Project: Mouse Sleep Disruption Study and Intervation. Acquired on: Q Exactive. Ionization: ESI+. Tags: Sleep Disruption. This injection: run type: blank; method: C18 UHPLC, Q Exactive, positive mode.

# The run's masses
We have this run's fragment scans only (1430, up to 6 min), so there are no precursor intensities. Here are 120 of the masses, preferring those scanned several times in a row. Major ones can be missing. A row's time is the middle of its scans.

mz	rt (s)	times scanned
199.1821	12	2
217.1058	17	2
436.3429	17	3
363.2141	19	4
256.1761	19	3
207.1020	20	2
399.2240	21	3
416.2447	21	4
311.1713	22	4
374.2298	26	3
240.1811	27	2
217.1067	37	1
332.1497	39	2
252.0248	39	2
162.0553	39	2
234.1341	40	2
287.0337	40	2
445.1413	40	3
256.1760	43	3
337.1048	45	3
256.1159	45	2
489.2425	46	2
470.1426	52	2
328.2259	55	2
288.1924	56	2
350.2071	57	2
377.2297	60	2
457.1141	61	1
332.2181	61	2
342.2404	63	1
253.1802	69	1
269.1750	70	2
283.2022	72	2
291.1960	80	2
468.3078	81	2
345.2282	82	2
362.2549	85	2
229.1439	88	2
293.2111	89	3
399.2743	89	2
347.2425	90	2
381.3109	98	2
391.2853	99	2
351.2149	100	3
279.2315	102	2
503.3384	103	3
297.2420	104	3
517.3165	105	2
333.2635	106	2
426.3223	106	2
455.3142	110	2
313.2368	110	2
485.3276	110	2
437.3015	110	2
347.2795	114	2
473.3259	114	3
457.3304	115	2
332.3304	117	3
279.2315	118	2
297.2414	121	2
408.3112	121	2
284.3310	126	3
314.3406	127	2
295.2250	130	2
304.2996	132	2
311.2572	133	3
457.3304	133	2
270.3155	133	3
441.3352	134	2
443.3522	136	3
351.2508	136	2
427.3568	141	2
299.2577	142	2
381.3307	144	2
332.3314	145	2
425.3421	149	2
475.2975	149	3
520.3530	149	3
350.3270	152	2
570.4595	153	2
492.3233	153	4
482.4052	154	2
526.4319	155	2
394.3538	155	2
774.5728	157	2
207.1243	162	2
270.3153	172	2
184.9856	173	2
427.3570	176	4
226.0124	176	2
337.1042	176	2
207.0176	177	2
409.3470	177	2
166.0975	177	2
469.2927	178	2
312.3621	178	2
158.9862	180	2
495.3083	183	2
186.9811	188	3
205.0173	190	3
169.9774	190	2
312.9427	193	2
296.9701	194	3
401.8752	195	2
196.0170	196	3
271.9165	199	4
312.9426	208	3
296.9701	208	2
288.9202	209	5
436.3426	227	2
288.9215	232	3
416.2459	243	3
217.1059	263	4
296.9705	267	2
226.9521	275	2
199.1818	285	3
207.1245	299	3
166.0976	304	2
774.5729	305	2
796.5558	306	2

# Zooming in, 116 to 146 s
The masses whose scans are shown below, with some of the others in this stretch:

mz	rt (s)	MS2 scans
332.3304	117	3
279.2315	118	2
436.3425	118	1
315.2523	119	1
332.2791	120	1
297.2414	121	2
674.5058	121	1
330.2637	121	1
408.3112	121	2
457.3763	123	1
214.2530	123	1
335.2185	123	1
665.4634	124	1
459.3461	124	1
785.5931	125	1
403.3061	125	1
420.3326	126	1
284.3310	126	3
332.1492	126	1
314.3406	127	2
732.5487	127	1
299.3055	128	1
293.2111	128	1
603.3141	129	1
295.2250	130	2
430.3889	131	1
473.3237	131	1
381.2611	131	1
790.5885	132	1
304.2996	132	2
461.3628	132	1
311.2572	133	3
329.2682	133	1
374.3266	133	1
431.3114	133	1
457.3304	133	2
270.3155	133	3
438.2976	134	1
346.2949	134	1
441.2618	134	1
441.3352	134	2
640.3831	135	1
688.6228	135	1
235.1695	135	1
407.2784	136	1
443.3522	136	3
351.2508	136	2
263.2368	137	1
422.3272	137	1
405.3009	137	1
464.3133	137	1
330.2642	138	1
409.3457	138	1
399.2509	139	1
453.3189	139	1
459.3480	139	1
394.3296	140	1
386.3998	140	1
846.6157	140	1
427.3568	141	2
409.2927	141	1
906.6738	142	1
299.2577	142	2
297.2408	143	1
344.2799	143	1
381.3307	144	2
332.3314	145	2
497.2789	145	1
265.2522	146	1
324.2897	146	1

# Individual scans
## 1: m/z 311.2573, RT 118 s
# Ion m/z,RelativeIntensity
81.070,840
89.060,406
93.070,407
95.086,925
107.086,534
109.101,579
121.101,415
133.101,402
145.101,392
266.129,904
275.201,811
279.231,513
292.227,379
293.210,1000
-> Composition C19H35O3+; not identified further.
Fragment ions: 279.231 C18H31O2+ (CH4O lost) | 145.101 C11H13+ | 133.101 C10H13+ | 121.101 C9H13+ (C10H22O3 lost) | 109.101 C8H13+ | 107.086 C8H11+ | 95.086 C7H11+ | 93.070 C7H9+ | 81.070 C6H9+

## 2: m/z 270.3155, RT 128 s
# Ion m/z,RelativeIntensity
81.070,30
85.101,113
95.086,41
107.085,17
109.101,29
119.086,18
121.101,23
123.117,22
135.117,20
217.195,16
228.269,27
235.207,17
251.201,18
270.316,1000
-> Composition C18H40N+; not identified further.

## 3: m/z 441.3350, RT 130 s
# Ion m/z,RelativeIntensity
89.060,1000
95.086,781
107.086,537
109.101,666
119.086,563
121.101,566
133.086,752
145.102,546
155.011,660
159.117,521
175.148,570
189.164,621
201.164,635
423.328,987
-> Composition C29H45O3+; not identified further.
Fragment ions: 423.328 C29H43O2+ (H2O lost) | 201.164 C15H21+ | 189.164 C14H21+ | 175.148 C13H19+ | 159.117 C12H15+ | 145.102 C11H13+ | 121.101 C9H13+ | 119.086 C9H11+ | 109.101 C8H13+ | 107.086 C8H11+ | 95.086 C7H11+

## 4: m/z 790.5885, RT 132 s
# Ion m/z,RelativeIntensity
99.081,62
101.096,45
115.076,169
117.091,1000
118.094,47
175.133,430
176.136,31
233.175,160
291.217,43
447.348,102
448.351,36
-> C39H84NO14+; most likely C39H80O14 as [M+NH4]+. No structure assigned. Likely class: Organooxygen compounds.
Chance of each structure for C39H80O14 [M+NH4]+: 62% CC(O)COC(C)COC(C)COC(C)COC(C)COC(C)COC(C)COC(C)COC(C)COC(C)COC(C)COC(C)COC(C)CO | 38% not listed
Fragment ions: 291.217 C15H31O5+ | 233.175 C12H25O4+ | 175.133 C9H19O3+ | 117.091 C6H13O2+ | 115.076 C6H11O2+ | 101.096 C6H13O+ | 99.081 C6H11O+

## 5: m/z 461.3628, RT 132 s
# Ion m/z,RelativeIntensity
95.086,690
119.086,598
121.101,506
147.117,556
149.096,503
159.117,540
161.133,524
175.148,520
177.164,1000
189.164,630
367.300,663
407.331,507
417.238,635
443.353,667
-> Composition C29H49O4+; not identified further.
Fragment ions: 443.353 C29H47O3+ (H2O lost) | 407.331 C29H43O+ (3 H2O lost) | 367.300 C26H39O+ | 189.164 C14H21+ | 177.164 C13H21+ | 175.148 C13H19+ | 161.133 C12H17+ | 159.117 C12H15+ | 149.096 C10H13O+ | 147.117 C11H15+ | 121.101 C9H13+ | 119.086 C9H11+ | 95.086 C7H11+

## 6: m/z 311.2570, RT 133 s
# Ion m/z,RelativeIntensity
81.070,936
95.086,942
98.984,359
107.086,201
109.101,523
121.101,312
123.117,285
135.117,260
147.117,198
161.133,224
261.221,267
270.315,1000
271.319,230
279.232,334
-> Composition C19H35O3+; not identified further.
Fragment ions: 279.232 C18H31O2+ (CH4O lost) | 261.221 C18H29O+ | 161.133 C12H17+ | 147.117 C11H15+ | 135.117 C10H15+ (C9H20O3 lost) | 123.117 C9H15+ (C10H20O3 lost) | 121.101 C9H13+ (C10H22O3 lost) | 109.101 C8H13+ | 107.086 C8H11+ | 95.086 C7H11+ | 81.070 C6H9+

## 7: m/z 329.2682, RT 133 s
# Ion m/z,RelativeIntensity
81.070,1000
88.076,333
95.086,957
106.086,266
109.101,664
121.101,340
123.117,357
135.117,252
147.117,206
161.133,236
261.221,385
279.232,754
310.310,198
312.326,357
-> A weak lead: FA 18:1;O2 methyl ester, C19H36O4, [M+H]+.
Fragment ions: 279.232 C18H31O2+ | 261.221 C18H29O+ | 161.133 C12H17+ | 147.117 C11H15+ | 135.117 C10H15+ | 123.117 C9H15+ | 121.101 C9H13+ | 109.101 C8H13+ | 95.086 C7H11+ | 81.070 C6H9+

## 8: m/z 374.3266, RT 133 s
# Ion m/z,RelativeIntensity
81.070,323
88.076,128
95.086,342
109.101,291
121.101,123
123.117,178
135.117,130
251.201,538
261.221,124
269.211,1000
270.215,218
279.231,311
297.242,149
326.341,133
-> By mass alone: 135.117 C10H15+, 123.117 C9H15+, 121.101 C9H13+, 109.101 C8H13+, 95.086 C7H11+, 88.076 C4H10NO+, 81.070 C6H9+. Formula candidates: C21H44NO4+, score 0.15.

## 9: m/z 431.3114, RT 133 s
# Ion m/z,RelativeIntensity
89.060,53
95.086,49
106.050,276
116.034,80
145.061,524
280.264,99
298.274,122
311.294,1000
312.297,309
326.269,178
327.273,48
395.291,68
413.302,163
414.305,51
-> C22H43N2O6+; most likely C22H42N2O6 as [M+H]+. No structure assigned. Likely class: Carboxylic acids and derivatives.
Chance of each structure for C22H42N2O6 [M+H]+: 12% N-3-hydroxy-13-methyl-hexadecanoyl glycyl-serine, CC(C)CCCCCCCCCCCC(O)CC(=O)NCC(=O)NC(CO)C(=O)O | 5% CCCCCCCCCCCCCCC(O)CC(=O)NCC(=O)NC(CO)C(=O)O (in silico) | 83% not listed
Fragment ions: 413.302 C22H41N2O5+ (H2O lost) | 395.291 C22H39N2O4+ (2 H2O lost) | 326.269 C19H36NO3+ (C3H7NO3 lost) | 311.294 C20H39O2+ (C2H4N2O4 lost) | 298.274 C18H36NO2+ (C4H7NO4 lost) | 280.264 C18H34NO+ (C4H9NO5 lost) | 145.061 C5H9N2O3+ | 116.034 C4H6NO3+ | 106.050 C3H8NO3+ | 95.086 C7H11+

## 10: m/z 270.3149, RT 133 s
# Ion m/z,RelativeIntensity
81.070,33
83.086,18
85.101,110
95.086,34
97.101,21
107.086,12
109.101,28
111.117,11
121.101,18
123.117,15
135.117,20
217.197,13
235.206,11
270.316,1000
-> Composition C18H40N+; not identified further. A better scan would help confirm this.

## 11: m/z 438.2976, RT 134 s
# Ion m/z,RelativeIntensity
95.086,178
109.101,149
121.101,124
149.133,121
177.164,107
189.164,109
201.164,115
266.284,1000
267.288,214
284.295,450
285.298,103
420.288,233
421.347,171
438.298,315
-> Probably LPE O-16:1, C21H44NO6P, as [M+H]+.
Fragment ions: 438.298 precursor | 420.288 C21H43NO5P+ (H2O lost) | 284.295 C18H38NO+ (C3H7O5P lost) | 266.284 C18H36N+ (C3H9O6P lost) | 201.164 C15H21+ | 189.164 C14H21+ | 177.164 C13H21+ | 149.133 C11H17+ | 121.101 C9H13+ | 109.101 C8H13+ | 95.086 C7H11+

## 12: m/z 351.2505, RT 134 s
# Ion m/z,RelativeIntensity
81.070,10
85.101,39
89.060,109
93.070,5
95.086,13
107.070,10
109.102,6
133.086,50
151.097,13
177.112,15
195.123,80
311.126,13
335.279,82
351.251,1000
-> Comes out with scan 7, and the two masses fit one molecule, C19H36O4, as [M+H]+ there and [M+Na]+ here. That would make the ion C19H36NaO4+.
Fragment ions: 351.251 precursor | 151.097 C6H15O4+ | 109.102 C8H13+ | 107.070 C4H11O3+ | 95.086 C7H11+ | 93.070 C7H9+ | 85.101 C6H13+ | 81.070 C6H9+

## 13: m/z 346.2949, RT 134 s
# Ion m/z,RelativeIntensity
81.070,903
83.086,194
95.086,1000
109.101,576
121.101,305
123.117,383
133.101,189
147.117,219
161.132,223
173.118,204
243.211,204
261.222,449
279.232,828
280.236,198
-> Appears at about the same time as scan 7, and the two masses fit one molecule, C19H36O4, as [M+H]+ there and [M+NH4]+ here. So this ion is probably C19H40NO4+.
Fragment ions: 279.232 C18H31O2+ | 261.222 C18H29O+ | 243.211 C18H27+ | 173.118 C9H17O3+ (C10H23NO lost) | 161.132 C12H17+ | 147.117 C11H15+ | 133.101 C10H13+ | 123.117 C9H15+ | 121.101 C9H13+ | 109.101 C8H13+ | 95.086 C7H11+ | 83.086 C6H11+ | 81.070 C6H9+

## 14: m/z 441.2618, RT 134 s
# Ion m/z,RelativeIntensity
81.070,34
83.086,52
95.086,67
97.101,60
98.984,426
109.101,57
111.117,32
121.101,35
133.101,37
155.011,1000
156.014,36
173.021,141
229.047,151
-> A weak lead: LPG O-14:1, C20H41O8P, [M+H]+.
Fragment ions: 229.047 C6H14O7P+ | 173.021 C3H10O6P+ | 155.011 C3H8O5P+ | 109.101 C8H13+ | 98.984 H4O4P+ | 97.101 C7H13+ | 95.086 C7H11+ | 83.086 C6H11+

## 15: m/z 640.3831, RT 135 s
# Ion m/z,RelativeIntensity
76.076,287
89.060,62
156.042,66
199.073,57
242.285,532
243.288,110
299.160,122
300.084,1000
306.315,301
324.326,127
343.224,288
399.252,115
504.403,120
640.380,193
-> By mass alone: 89.060 C4H9O2+, 76.076 C3H10NO+.

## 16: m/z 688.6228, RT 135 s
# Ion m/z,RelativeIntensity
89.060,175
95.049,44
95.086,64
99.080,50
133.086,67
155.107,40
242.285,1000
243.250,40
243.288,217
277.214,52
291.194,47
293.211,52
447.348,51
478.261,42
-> By mass alone: 95.086 C7H11+, 89.060 C4H9O2+. Formula candidates: C44H82NO4+, score 0.47.

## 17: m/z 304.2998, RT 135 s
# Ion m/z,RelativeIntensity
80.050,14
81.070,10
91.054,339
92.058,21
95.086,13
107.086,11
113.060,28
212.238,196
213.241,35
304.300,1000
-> Benzododecinium, CCCCCCCCCCCC[N+](C)(C)Cc1ccccc1 or a close isomer (C21H38N, [M]+). Likely class: Benzene and substituted derivatives.
Fragment ions: 304.300 precursor | 212.238 C14H30N+ (C7H8 lost) | 91.054 C7H7+ | 80.050 C5H6N+

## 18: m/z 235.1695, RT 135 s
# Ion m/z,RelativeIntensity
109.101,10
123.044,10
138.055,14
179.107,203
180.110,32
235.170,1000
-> C15H22O2, seen as [M+H]+; assigned to 3,5-Ditert-butyl-4-hydroxybenzaldehyde, CC(C)(C)c1cc(C=O)cc(C(C)(C)C)c1O.
Chance of each structure for C15H22O2 [M+H]+: 91% 3,5-Ditert-butyl-4-hydroxybenzaldehyde, CC(C)(C)c1cc(C=O)cc(C(C)(C)C)c1O | 5% 3,5-Di-tert-butylsalicylaldehyde, CC(C)(C)c1cc(C=O)c(O)c(C(C)(C)C)c1 | 4% not listed
Fragment ions: 235.170 precursor | 179.107 C11H15O2+ (piece *c1cc(C=O)cc(C(C)(C)C)c1O) | 123.044 C7H7O2+ (C8H16 lost) | 109.101 C8H13+ (C7H10O2 lost)

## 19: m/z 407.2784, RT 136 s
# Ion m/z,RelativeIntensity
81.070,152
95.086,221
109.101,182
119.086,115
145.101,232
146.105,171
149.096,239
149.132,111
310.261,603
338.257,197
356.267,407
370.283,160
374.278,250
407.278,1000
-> Best ion formula, uncertain: C24H39O5+.
Fragment ions: 407.278 precursor | 149.132 C11H17+ | 149.096 C10H13O+ | 145.101 C11H13+ | 119.086 C9H11+ | 109.101 C8H13+ | 95.086 C7H11+ | 81.070 C6H9+

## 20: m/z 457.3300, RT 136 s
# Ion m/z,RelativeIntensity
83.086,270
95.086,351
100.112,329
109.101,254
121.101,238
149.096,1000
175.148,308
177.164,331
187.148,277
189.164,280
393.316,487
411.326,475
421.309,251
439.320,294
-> C29H45O4+; most likely C29H44O4 as [M+H]+. No structure assigned.
Fragment ions: 439.320 C29H43O3+ (H2O lost) | 421.309 C29H41O2+ (2 H2O lost) | 411.326 C28H43O2+ (CH2O2 lost) | 393.316 C28H41O+ (CH2O2 + H2O lost) | 189.164 C14H21+ | 187.148 C14H19+ | 177.164 C13H21+ | 175.148 C13H19+ | 149.096 C10H13O+ | 121.101 C9H13+ | 109.101 C8H13+ | 95.086 C7H11+ | 83.086 C6H11+

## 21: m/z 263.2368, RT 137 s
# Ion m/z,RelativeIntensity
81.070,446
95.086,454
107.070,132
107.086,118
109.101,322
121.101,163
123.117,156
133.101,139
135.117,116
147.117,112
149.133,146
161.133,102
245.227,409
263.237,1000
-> Composition C18H31O+; not identified further. Likely class: Fatty Acyls.
Fragment ions: 263.237 precursor | 245.227 C18H29+ (H2O lost) | 161.133 C12H17+ (C6H14O lost) | 149.133 C11H17+ (C7H14O lost) | 147.117 C11H15+ (C7H16O lost) | 135.117 C10H15+ (C8H16O lost) | 133.101 C10H13+ (C8H18O lost) | 123.117 C9H15+ (C9H16O lost) | 121.101 C9H13+ (C9H18O lost) | 109.101 C8H13+ (C10H18O lost) | 107.086 C8H11+ (C10H20O lost) | 95.086 C7H11+ (C11H20O lost) | 81.070 C6H9+ (C12H22O lost)

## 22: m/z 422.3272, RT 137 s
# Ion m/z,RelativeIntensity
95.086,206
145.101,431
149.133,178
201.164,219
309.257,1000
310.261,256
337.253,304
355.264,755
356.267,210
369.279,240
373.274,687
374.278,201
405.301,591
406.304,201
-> [M+NH4]+ of C25H40O4; probably methyl (3alpha)-3-hydroxy-12-oxocholan-24-oate, COC(=O)CCC(C)C1CCC2C3CCC4CC(O)CCC4(C)C3CC(=O)C12C or a near isomer. Likely class: Steroids and steroid derivatives.
Chance of each structure for C25H40O4 [M+NH4]+: 35% methyl (3alpha)-3-hydroxy-12-oxocholan-24-oate, COC(=O)CCC(C)C1CCC2C3CCC4CC(O)CCC4(C)C3CC(=O)C12C | 9% COC1CCC2(C)C(CCC3C2CC(=O)C2(C)C(C(C)CCC(=O)O)CCC32)C1 | 3% COC(=O)CCC(C)C1CCC2C3CCC4CCCCC4(C)C3C(O)C(=O)C12C | 53% not listed
Fragment ions: 405.301 C25H41O4+ (NH3 lost) | 373.274 C24H37O3+ | 369.279 C25H37O2+ (2 H2O + NH3 lost) | 355.264 C24H35O2+ | 337.253 C24H33O+ | 309.257 C23H33+ | 201.164 C15H21+ | 149.133 C11H17+ | 145.101 C11H13+ | 95.086 C7H11+

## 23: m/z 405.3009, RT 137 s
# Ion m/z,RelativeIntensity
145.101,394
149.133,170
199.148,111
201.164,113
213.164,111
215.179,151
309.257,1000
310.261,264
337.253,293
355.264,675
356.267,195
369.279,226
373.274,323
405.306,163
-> Elutes with scan 22, and the two masses fit one molecule, C25H40O4, as [M+NH4]+ there and [M+H]+ here. Level 2: methyl (3alpha)-3-hydroxy-12-oxocholan-24-oate | C25H40O4 | [M+H]+ | COC(=O)CCC(C)C1CCC2C3CCC4CC(O)CCC4(C)C3CC(=O)C12C. (Lipids and lipid-like molecules / Steroids and steroid derivatives).
Fragment ions: 373.274 C24H37O3+ (CH4O lost) | 369.279 C25H37O2+ (2 H2O lost) | 355.264 C24H35O2+ | 337.253 C24H33O+ | 309.257 C23H33+ | 215.179 C16H23+ (C9H18O4 lost) | 213.164 C16H21+ (C9H20O4 lost) | 201.164 C15H21+ | 199.148 C15H19+ | 149.133 C11H17+ | 145.101 C11H13+

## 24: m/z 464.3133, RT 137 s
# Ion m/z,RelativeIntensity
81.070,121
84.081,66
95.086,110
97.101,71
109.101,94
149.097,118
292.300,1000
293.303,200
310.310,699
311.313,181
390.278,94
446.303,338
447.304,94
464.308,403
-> [M+H]+ of C23H46NO6P. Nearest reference: LPE O-18:2; the fit is partial. Belongs to ether lysophosphatidylethanolamine.
Fragment ions: 446.303 C23H45NO5P+ (H2O lost) | 390.278 C20H41NO4P+ (C3H6O2 lost) | 310.310 C20H40NO+ (C3H7O5P lost) | 292.300 C20H38N+ (C3H9O6P lost) | 109.101 C8H13+ | 97.101 C7H13+ | 95.086 C7H11+ | 84.081 C5H10N+ | 81.070 C6H9+

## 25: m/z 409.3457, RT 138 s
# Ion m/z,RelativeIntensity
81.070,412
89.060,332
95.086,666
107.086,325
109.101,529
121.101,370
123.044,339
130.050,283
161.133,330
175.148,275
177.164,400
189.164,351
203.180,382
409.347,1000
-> Composition C29H45O+; not identified further. Another ion of the same compound would help confirm this.
Fragment ions: 409.347 precursor | 203.180 C15H23+ | 189.164 C14H21+ | 177.164 C13H21+ | 175.148 C13H19+ | 161.133 C12H17+ | 121.101 C9H13+ | 109.101 C8H13+ | 107.086 C8H11+ | 95.086 C7H11+ | 81.070 C6H9+

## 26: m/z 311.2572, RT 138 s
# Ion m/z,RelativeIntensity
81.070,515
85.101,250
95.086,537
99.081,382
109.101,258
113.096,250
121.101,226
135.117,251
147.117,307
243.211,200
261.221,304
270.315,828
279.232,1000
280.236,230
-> Appears at about the same time as scan 7, and together they fit one molecule, C19H36O4, as [M+H]+ there and [M+H-H2O]+ here. That would make the ion C19H35O3+.
Fragment ions: 279.232 C18H31O2+ (CH4O lost) | 261.221 C18H29O+ | 243.211 C18H27+ | 147.117 C11H15+ | 135.117 C10H15+ (C9H20O3 lost) | 121.101 C9H13+ (C10H22O3 lost) | 113.096 C7H13O+ (C12H22O2 lost) | 109.101 C8H13+ | 99.081 C6H11O+ | 95.086 C7H11+ | 85.101 C6H13+ | 81.070 C6H9+

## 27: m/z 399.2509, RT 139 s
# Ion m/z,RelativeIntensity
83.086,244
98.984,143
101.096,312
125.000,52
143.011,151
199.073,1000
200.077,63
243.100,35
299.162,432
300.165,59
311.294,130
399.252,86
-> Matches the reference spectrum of Tri(butoxyethyl)phosphate. Formula C18H39O7P, ion [M+H]+, structure CCCCOCCOP(=O)(OCCOCCCC)OCCOCCCC. Compound class: Organic acids and derivatives > Organic phosphoric acids and derivatives.
Fragment ions: 399.252 precursor | 299.162 C12H28O6P+ (piece *OP(=O)(OCCOCCCC)OCCOCCCC) | 243.100 C8H20O6P+ (C10H20O lost) | 199.073 C6H16O5P+ | 143.011 C2H8O5P+ | 125.000 C2H6O4P+ | 101.096 C6H13O+ (piece *CCOCCCC) | 98.984 H4O4P+ | 83.086 C6H11+

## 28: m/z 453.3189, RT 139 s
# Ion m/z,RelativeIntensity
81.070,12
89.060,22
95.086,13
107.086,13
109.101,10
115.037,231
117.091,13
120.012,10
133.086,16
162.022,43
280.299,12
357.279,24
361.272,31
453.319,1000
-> Best ion formula, uncertain: C24H46NaO6+.
Fragment ions: 453.319 precursor | 117.091 C6H13O2+ | 115.037 C3H8NaO3+ | 109.101 C8H13+ | 107.086 C8H11+ | 95.086 C7H11+ | 81.070 C6H9+

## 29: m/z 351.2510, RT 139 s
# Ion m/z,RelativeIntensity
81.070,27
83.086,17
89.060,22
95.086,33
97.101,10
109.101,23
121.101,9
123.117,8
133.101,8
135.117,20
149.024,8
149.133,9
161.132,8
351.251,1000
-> Comes out with scan 7, and the two masses fit one molecule, C19H36O4, as [M+H]+ there and [M+Na]+ here. From this scan alone: Best ion formula, uncertain: C21H35O4+.
Fragment ions: 351.251 precursor | 161.132 C12H17+ (C9H18O4 lost) | 149.133 C11H17+ | 149.024 C8H5O3+ | 135.117 C10H15+ | 133.101 C10H13+ | 123.117 C9H15+ | 121.101 C9H13+ | 109.101 C8H13+ | 97.101 C7H13+ | 95.086 C7H11+ | 83.086 C6H11+ | 81.070 C6H9+

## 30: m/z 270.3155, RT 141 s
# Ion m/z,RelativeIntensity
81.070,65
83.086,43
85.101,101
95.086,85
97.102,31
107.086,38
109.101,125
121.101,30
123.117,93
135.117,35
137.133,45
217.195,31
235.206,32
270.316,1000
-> Formula candidates: C18H40N+, score 0.57. Assuming C18H40N+: assigned ions: 97.102 C7H13+, 85.101 C6H13+, 83.086 C6H11+.

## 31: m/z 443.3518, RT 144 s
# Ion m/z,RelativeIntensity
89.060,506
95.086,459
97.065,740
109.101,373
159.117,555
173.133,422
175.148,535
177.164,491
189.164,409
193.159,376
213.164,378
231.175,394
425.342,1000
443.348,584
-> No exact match. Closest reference: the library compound, C=C(C)C1CCC2(C(=O)O)CCC3(C)C(CCC4C5(C)CCC(=O)C(C)(C)C5C(O)CC43C)C12 ([M+H]+ 471.3469), shifted by -27.9949 (-CO). So [M+H]+ of C29H46O3. The link is tentative.
Fragment ions: 443.348 precursor | 425.342 C29H45O2+ (H2O lost) | 231.175 C16H23O+ | 213.164 C16H21+ | 193.159 C13H21O+ | 189.164 C14H21+ | 177.164 C13H21+ | 175.148 C13H19+ | 173.133 C13H17+ | 159.117 C12H15+ | 109.101 C8H13+ | 95.086 C7H11+

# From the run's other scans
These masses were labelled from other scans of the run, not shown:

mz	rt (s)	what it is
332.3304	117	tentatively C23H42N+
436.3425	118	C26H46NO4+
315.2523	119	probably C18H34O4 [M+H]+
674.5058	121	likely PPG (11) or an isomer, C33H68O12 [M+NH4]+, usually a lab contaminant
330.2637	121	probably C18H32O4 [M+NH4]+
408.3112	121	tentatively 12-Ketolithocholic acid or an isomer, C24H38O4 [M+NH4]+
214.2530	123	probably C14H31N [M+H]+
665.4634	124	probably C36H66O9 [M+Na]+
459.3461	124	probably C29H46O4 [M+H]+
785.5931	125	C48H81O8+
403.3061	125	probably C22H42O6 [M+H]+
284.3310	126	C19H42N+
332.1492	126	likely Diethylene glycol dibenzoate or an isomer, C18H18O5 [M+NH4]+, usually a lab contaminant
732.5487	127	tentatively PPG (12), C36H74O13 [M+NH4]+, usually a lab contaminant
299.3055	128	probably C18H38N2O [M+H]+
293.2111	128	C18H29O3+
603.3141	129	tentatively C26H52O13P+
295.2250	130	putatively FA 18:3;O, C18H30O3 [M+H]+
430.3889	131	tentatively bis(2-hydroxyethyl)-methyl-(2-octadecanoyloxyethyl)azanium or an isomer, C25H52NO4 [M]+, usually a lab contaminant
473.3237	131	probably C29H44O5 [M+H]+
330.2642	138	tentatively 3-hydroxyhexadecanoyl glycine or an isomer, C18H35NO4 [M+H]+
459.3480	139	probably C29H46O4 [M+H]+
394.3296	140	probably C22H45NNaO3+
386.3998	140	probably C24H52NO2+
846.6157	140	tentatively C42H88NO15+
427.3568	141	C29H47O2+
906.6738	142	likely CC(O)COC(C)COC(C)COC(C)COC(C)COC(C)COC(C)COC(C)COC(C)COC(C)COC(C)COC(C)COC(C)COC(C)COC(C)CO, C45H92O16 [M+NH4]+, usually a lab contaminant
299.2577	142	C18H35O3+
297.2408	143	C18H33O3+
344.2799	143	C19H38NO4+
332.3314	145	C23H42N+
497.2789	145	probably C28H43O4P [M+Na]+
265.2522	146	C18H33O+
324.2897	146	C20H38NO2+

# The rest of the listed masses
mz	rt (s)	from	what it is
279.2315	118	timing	probably [M+H-2H2O]+ of the molecule that gives 315.2523 (C18H34O4)
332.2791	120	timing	probably [M+NH4]+ of the molecule that gives 315.2523 (C18H34O4)
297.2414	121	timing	probably [M+H-H2O]+ of the molecule that gives 315.2523 (C18H34O4)
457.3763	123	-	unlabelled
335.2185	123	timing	probably [M+Na]+ of the molecule that gives 330.2637 (C18H32O4)
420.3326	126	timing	probably [M+NH4]+ of the molecule that gives 403.3061 (C22H42O6)
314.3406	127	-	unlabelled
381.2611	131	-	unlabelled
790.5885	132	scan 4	probably C39H80O14 [M+NH4]+
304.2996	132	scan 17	Benzododecinium or an isomer, C21H38N [M]+, usually a lab contaminant
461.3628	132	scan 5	C29H49O4+
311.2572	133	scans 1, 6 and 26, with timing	probably [M+H-H2O]+ of the molecule that gives 329.2682 (tentatively FA 18:1;O2 methyl ester)
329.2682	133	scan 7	tentatively FA 18:1;O2 methyl ester, C19H36O4 [M+H]+
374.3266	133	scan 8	unlabelled
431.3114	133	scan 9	probably C22H42N2O6 [M+H]+
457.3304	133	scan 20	probably C29H44O4 [M+H]+
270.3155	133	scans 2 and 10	probably C18H40N+
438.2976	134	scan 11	likely LPE O-16:1, C21H44NO6P [M+H]+
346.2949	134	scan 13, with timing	probably [M+NH4]+ of the molecule that gives 329.2682 (tentatively FA 18:1;O2 methyl ester)
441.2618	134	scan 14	tentatively LPG O-14:1, C20H41O8P [M+H]+
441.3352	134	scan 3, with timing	probably [M+H-H2O]+ of the molecule that gives 459.3480 (C29H46O4)
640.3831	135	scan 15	unlabelled
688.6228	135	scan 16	unlabelled
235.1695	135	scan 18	3,5-Ditert-butyl-4-hydroxybenzaldehyde, C15H22O2 [M+H]+, usually a lab contaminant
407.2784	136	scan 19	tentatively C24H39O5+
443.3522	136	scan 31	probably C29H46O3 [M+H]+
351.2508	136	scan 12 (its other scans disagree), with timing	probably [M+Na]+ of the molecule that gives 329.2682 (tentatively FA 18:1;O2 methyl ester)
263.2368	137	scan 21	C18H31O+
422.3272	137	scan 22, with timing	probably [M+NH4]+ of the molecule that gives 405.3009 (C25H40O4)
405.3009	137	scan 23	putatively methyl (3alpha)-3-hydroxy-12-oxocholan-24-oate, C25H40O4 [M+H]+
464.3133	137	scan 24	tentatively LPE O-18:2 or an isomer, C23H46NO6P [M+H]+
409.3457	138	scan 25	probably C29H45O+
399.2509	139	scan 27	putatively Tri(butoxyethyl)phosphate, C18H39O7P [M+H]+, usually a lab contaminant
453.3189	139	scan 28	tentatively C24H46NaO6+
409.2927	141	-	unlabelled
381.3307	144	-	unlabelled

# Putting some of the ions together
- At 119 s, 4 masses probably come from one molecule, C18H34O4: 315.2523 [M+H]+, 332.2791 [M+NH4]+, 297.2414 [M+H-H2O]+ and 279.2315 [M+H-2H2O]+.
- At 121 s, 2 masses probably come from one molecule, C18H32O4: 330.2637 [M+NH4]+ and 335.2185 [M+Na]+.
- At 125 s, 2 masses probably come from one molecule, C22H42O6: 403.3061 [M+H]+ and 420.3326 [M+NH4]+.
- At 133 s, 4 masses probably come from one molecule, tentatively FA 18:1;O2 methyl ester (C19H36O4): 329.2682 [M+H]+, 351.2508 [M+Na]+, 346.2949 [M+NH4]+ and 311.2572 [M+H-H2O]+.
- At 137 s, 2 masses probably come from one molecule, putatively methyl (3alpha)-3-hydroxy-12-oxocholan-24-oate (C25H40O4): 405.3009 [M+H]+ and 422.3272 [M+NH4]+.
- At 139 s, 2 masses probably come from one molecule, C29H46O4: 459.3480 [M+H]+ and 441.3352 [M+H-H2O]+.